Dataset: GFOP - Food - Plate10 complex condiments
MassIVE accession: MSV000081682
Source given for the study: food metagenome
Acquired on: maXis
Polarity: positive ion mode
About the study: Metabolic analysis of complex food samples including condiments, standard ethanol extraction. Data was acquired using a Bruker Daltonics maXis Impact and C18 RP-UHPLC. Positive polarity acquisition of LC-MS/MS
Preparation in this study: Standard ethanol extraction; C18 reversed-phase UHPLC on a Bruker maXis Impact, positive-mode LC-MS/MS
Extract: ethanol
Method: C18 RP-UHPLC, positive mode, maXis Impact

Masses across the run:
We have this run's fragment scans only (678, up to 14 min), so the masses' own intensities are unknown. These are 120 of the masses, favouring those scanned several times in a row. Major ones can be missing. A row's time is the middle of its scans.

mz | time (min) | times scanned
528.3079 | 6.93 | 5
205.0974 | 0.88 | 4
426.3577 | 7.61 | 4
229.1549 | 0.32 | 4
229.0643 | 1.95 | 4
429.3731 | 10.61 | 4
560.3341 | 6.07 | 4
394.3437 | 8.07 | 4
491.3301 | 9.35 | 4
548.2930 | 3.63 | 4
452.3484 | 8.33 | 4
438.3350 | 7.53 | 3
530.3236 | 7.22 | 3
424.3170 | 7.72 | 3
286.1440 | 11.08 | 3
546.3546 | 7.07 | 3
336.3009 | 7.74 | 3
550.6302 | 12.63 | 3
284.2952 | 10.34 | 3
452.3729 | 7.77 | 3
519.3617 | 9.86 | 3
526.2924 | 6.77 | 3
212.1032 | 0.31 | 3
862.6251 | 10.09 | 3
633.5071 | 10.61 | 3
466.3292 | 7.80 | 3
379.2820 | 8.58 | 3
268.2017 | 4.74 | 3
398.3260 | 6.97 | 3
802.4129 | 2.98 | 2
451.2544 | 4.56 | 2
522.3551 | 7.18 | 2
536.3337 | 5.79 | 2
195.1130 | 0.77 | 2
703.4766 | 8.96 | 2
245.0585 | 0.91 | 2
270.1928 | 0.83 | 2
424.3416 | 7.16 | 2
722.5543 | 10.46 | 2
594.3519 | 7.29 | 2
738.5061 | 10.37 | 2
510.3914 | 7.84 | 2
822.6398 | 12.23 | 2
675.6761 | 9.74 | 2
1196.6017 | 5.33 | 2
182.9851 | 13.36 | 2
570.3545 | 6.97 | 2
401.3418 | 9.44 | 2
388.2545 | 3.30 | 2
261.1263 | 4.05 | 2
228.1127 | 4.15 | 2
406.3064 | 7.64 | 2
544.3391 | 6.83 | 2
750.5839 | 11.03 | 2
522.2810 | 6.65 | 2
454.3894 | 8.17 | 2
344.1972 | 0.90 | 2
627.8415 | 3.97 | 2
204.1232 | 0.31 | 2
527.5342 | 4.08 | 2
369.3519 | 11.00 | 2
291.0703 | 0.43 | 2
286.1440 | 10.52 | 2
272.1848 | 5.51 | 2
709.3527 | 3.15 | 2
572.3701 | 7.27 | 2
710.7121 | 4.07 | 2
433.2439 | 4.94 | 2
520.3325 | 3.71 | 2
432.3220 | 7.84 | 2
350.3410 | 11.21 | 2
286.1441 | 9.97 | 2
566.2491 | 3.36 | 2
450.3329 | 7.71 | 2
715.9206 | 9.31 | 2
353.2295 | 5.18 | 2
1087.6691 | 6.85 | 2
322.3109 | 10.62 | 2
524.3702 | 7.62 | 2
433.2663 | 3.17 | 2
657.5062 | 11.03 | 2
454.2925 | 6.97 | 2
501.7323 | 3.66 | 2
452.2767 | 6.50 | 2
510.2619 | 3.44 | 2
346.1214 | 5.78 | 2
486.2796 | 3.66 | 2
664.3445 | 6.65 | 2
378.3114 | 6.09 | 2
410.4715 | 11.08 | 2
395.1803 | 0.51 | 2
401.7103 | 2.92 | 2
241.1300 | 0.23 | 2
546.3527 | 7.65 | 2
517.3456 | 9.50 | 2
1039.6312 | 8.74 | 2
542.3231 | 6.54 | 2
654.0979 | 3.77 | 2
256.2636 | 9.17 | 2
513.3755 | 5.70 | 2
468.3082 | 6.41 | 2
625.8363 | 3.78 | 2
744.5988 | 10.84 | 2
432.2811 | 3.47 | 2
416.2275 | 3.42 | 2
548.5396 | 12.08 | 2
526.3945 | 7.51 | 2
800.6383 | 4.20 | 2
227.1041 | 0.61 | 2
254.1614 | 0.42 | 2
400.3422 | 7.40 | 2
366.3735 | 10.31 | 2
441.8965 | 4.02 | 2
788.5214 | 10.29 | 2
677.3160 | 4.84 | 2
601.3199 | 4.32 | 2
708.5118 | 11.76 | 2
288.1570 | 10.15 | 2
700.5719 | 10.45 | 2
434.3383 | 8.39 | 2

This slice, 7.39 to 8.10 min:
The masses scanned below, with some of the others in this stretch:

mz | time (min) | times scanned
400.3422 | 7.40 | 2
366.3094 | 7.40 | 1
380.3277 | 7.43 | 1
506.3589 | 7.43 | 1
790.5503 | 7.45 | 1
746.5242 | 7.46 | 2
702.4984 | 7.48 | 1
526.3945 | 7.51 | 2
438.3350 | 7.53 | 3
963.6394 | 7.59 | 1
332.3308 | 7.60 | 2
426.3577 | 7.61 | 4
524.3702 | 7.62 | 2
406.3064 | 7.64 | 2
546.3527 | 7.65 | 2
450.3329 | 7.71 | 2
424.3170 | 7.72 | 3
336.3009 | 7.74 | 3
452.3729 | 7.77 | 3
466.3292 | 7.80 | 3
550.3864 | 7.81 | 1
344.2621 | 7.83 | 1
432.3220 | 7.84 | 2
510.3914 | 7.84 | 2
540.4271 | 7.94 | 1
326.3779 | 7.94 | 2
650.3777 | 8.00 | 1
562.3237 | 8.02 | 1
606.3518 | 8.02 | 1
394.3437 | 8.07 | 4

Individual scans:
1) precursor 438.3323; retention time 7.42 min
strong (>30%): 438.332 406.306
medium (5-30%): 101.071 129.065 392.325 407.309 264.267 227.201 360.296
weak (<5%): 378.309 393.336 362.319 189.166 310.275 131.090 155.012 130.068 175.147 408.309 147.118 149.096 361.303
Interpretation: Mass differences fit CH4O to 406.306. Formula candidates: C24H44N3O4+ 0.68. Top candidate: [M+H]+ of C24H43N3O4. If C24H44N3O4+: fragments: 406.306 C23H40N3O3+, 310.275 C19H36NO2+, 227.201 C14H27O2+, 149.096 C10H13O+, 129.065 C5H9N2O2+, 101.071 C4H9N2O+. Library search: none.

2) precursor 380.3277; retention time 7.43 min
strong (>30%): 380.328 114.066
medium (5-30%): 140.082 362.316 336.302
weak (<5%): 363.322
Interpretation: Mass differences fit H2O to 362.316. Formula candidates: C22H42N3O2+ 0.85. Top candidate: [M+H]+ of C22H41N3O2. If C22H42N3O2+: assigned product ions: 362.316 C22H40N3O+, 140.082 C6H10N3O+, 114.066 C4H8N3O+. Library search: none.

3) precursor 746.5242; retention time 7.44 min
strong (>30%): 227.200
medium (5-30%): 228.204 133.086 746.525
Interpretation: [M+NH4]+ of C36H72O14; probably CCCCCCCCCCCC(=O)OCCOCCOCCOCCOCCOCCOCCOCCOCCOCCOCCOCCO or a near isomer. (p = 0.72).
Annotated peaks: 746.525 = C36H76NO14+ precursor; 227.200 = C14H27O2+; 133.086 = C6H13O3+

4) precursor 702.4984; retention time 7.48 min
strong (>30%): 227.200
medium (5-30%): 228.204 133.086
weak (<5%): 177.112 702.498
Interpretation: [M+NH4]+ of C34H68O13; probably CCCCCCCCCCCC(=O)OCCOCCOCCOCCOCCOCCOCCOCCOCCOCCOCCO or a near isomer. (p = 0.76). Class: Fatty Acyls.
Annotated peaks: 702.498 = C34H72NO13+ precursor; 227.200 = C14H27O2+; 133.086 = C6H13O3+

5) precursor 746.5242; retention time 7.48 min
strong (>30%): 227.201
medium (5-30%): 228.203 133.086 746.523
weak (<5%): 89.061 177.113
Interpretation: [M+NH4]+ of C36H72O14; probably CCCCCCCCCCCC(=O)OCCOCCOCCOCCOCCOCCOCCOCCOCCOCCOCCOCCO or a near isomer. (p = 0.72). Class: Fatty Acyls.
Annotated peaks: 746.523 = C36H76NO14+ precursor; 227.201 = C14H27O2+; 133.086 = C6H13O3+

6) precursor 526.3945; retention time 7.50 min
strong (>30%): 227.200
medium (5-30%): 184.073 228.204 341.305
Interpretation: [M+NH4]+ of C26H52O9; probably CCCCCCCCCCCC(=O)OCCOCCOCCOCCOCCOCCOCCO or a near isomer. (p = 0.71). Class: Fatty Acyls.
Annotated peaks: 227.200 = C14H27O2+

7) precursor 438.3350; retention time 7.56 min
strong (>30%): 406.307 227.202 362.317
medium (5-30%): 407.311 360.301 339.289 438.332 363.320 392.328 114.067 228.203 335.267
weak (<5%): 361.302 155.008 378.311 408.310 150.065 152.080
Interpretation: Formula candidates: C24H44N3O4+ 0.24. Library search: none.

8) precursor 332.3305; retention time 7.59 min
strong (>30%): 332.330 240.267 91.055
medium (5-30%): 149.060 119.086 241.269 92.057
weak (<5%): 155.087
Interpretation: Ion formula C23H42N+; adduct and structure open.

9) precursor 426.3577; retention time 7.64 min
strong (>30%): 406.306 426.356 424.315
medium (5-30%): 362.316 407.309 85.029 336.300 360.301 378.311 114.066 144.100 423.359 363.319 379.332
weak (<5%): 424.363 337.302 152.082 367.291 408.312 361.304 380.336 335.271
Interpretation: Ion formula C25H48NO4+; adduct and structure open. Some main peaks are unassigned, so the spectrum may be mixed.

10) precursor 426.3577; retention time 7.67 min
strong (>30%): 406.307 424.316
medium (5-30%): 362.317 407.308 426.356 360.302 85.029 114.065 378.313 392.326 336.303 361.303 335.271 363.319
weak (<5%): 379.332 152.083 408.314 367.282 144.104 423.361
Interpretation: Ion formula C25H48NO4+; adduct and structure open. Some main peaks are unassigned, so the spectrum may be mixed.

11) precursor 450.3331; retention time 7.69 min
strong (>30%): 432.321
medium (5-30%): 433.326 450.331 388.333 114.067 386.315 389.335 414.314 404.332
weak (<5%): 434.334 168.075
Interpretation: C25H44N3O4+; most likely C25H43N3O4 as [M+H]+. No structure assigned. (p = 0.82).
Annotated peaks: 450.331 = C25H44N3O4+ precursor; 432.321 = C25H42N3O3+ loss of H2O; 414.314 = C25H40N3O2+ loss of 2 H2O; 388.333 = C24H42N3O+ loss of CH2O3; 386.315 = C24H40N3O+ loss of CH2O2 + H2O; 114.067 = C4H8N3O+

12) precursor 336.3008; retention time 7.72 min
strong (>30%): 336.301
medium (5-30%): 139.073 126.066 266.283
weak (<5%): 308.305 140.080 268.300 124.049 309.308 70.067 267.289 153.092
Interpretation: C20H38N3O+; most likely C20H37N3O as [M+H]+. No structure assigned. (p = 0.76).
Annotated peaks: 336.301 = C20H38N3O+ precursor; 308.305 = C19H38N3+ loss of CO; 268.300 = C18H38N+ loss of C2N2O; 266.283 = C18H36N+ loss of C2H2N2O; 139.073 = C6H9N3O+•; 126.066 = C5H8N3O+

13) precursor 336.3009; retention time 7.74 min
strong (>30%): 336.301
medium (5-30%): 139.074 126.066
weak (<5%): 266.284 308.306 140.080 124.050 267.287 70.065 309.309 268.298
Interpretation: C20H38N3O+; most likely C20H37N3O as [M+H]+. No structure assigned. (p = 0.76).
Annotated peaks: 336.301 = C20H38N3O+ precursor; 308.306 = C19H38N3+ loss of CO; 268.298 = C18H38N+ loss of C2N2O; 266.284 = C18H36N+ loss of C2H2N2O; 139.074 = C6H9N3O+•; 126.066 = C5H8N3O+; 124.050 = C5H6N3O+; 70.065 = C4H8N+

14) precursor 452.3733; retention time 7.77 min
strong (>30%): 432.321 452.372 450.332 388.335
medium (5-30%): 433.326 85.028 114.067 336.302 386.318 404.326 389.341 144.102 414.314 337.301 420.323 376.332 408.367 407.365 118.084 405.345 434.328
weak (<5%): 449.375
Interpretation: Tentative composition C27H50NO4+.

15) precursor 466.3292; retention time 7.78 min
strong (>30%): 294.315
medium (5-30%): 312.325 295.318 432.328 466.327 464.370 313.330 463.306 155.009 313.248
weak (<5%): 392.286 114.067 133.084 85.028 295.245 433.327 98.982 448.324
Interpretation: Formula candidates: C30H44NO3+ 0.11. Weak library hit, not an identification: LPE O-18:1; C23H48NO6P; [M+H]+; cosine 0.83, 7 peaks.

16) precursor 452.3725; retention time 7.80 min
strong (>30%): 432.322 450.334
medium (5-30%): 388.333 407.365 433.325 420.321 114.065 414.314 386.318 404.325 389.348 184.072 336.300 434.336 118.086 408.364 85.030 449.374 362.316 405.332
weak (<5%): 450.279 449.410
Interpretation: Tentative composition C27H50NO4+. Some main peaks are unassigned, so the spectrum may be mixed.

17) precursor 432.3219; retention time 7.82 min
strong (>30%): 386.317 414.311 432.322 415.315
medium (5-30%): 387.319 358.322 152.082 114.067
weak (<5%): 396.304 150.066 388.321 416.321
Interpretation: Tentative composition C25H42N3O3+. (p = 0.77).
Annotated peaks: 414.311 = C25H40N3O2+ loss of H2O; 386.317 = C24H40N3O+ loss of CH2O2; 358.322 = C23H40N3+ loss of C2H2O3; 152.082 = C7H10N3O+; 150.066 = C7H8N3O+; 114.067 = C4H8N3O+

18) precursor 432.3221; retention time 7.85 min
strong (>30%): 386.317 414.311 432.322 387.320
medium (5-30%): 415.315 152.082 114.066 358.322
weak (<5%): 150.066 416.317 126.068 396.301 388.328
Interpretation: Tentative composition C25H42N3O3+. (p = 0.77).
Annotated peaks: 432.322 = C25H42N3O3+ precursor; 414.311 = C25H40N3O2+ loss of H2O; 386.317 = C24H40N3O+ loss of CH2O2; 358.322 = C23H40N3+ loss of C2H2O3; 152.082 = C7H10N3O+; 150.066 = C7H8N3O+; 114.066 = C4H8N3O+

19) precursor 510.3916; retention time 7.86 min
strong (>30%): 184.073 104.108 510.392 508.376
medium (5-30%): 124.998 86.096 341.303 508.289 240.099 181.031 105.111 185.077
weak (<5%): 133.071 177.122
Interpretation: Likely the lipid LPC O-18:0 (C26H56NO6P, [M+H]+). (p = 0.75).
Annotated peaks: 510.392 = C26H57NO6P+ precursor; 240.099 = C8H19NO5P+; 184.073 = C5H15NO4P+; 104.108 = C5H14NO+; 86.096 = C5H12N+

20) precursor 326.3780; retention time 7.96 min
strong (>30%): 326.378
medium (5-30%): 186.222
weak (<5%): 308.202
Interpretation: [M]+ of C22H48N; probably Didecyl-dimethylammonium, CCCCCCCCCC[N+](C)(C)CCCCCCCCCC or a near isomer. (p = 0.89). Class: Organonitrogen compounds. A better scan would help confirm this.
Annotated peaks: 326.378 = C22H48N+ precursor; 186.222 = C12H28N+

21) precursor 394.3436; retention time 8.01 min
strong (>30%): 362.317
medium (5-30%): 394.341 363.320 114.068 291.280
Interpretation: Mass differences fit CH4O to 362.317. Formula candidates: C23H44N3O2+ 0.13. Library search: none.

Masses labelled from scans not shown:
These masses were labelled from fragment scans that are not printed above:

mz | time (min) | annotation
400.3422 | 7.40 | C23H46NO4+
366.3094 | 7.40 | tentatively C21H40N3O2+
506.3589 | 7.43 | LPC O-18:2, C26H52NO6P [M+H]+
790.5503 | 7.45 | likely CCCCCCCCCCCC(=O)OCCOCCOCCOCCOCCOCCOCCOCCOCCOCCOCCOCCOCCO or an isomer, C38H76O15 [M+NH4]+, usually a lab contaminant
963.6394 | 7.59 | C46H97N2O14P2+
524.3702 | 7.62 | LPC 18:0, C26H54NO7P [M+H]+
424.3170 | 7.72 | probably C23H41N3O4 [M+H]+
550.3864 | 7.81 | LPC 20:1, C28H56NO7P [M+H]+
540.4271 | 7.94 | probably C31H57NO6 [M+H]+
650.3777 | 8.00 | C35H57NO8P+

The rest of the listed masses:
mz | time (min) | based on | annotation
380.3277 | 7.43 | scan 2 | no label
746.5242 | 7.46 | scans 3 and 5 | likely CCCCCCCCCCCC(=O)OCCOCCOCCOCCOCCOCCOCCOCCOCCOCCOCCOCCO or an isomer, C36H72O14 [M+NH4]+, usually a lab contaminant
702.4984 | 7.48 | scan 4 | likely CCCCCCCCCCCC(=O)OCCOCCOCCOCCOCCOCCOCCOCCOCCOCCOCCO or an isomer, C34H68O13 [M+NH4]+, usually a lab contaminant
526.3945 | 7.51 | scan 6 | likely CCCCCCCCCCCC(=O)OCCOCCOCCOCCOCCOCCOCCO or an isomer, C26H52O9 [M+NH4]+, usually a lab contaminant
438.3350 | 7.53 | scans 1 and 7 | no label
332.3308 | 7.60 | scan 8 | probably C23H42N+
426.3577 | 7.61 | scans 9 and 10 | probably C25H48NO4+ (the spectrum may be mixed)
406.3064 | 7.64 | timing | probably [M+H-H2O]+ of the molecule that gives 424.3170 (C23H41N3O4)
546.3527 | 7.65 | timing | probably [M+Na]+ of the molecule that gives 524.3702 (LPC 18:0)
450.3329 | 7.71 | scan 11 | probably C25H43N3O4 [M+H]+
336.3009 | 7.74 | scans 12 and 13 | probably C20H37N3O [M+H]+
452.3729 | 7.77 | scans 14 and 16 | tentatively C27H50NO4+
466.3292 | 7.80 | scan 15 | no label
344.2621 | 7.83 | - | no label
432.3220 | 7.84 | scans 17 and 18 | tentatively C25H42N3O3+
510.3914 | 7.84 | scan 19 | likely LPC O-18:0, C26H56NO6P [M+H]+
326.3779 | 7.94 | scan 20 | likely Didecyl-dimethylammonium or an isomer, C22H48N [M]+, usually a lab contaminant
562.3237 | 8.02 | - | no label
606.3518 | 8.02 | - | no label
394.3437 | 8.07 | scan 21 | no label

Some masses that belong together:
- At 7.62 min, 2 masses probably come from one molecule, LPC 18:0 (C26H54NO7P): 524.3702 [M+H]+ and 546.3527 [M+Na]+.
- At 7.72 min, 2 masses probably come from one molecule, C23H41N3O4: 424.3170 [M+H]+ and 406.3064 [M+H-H2O]+.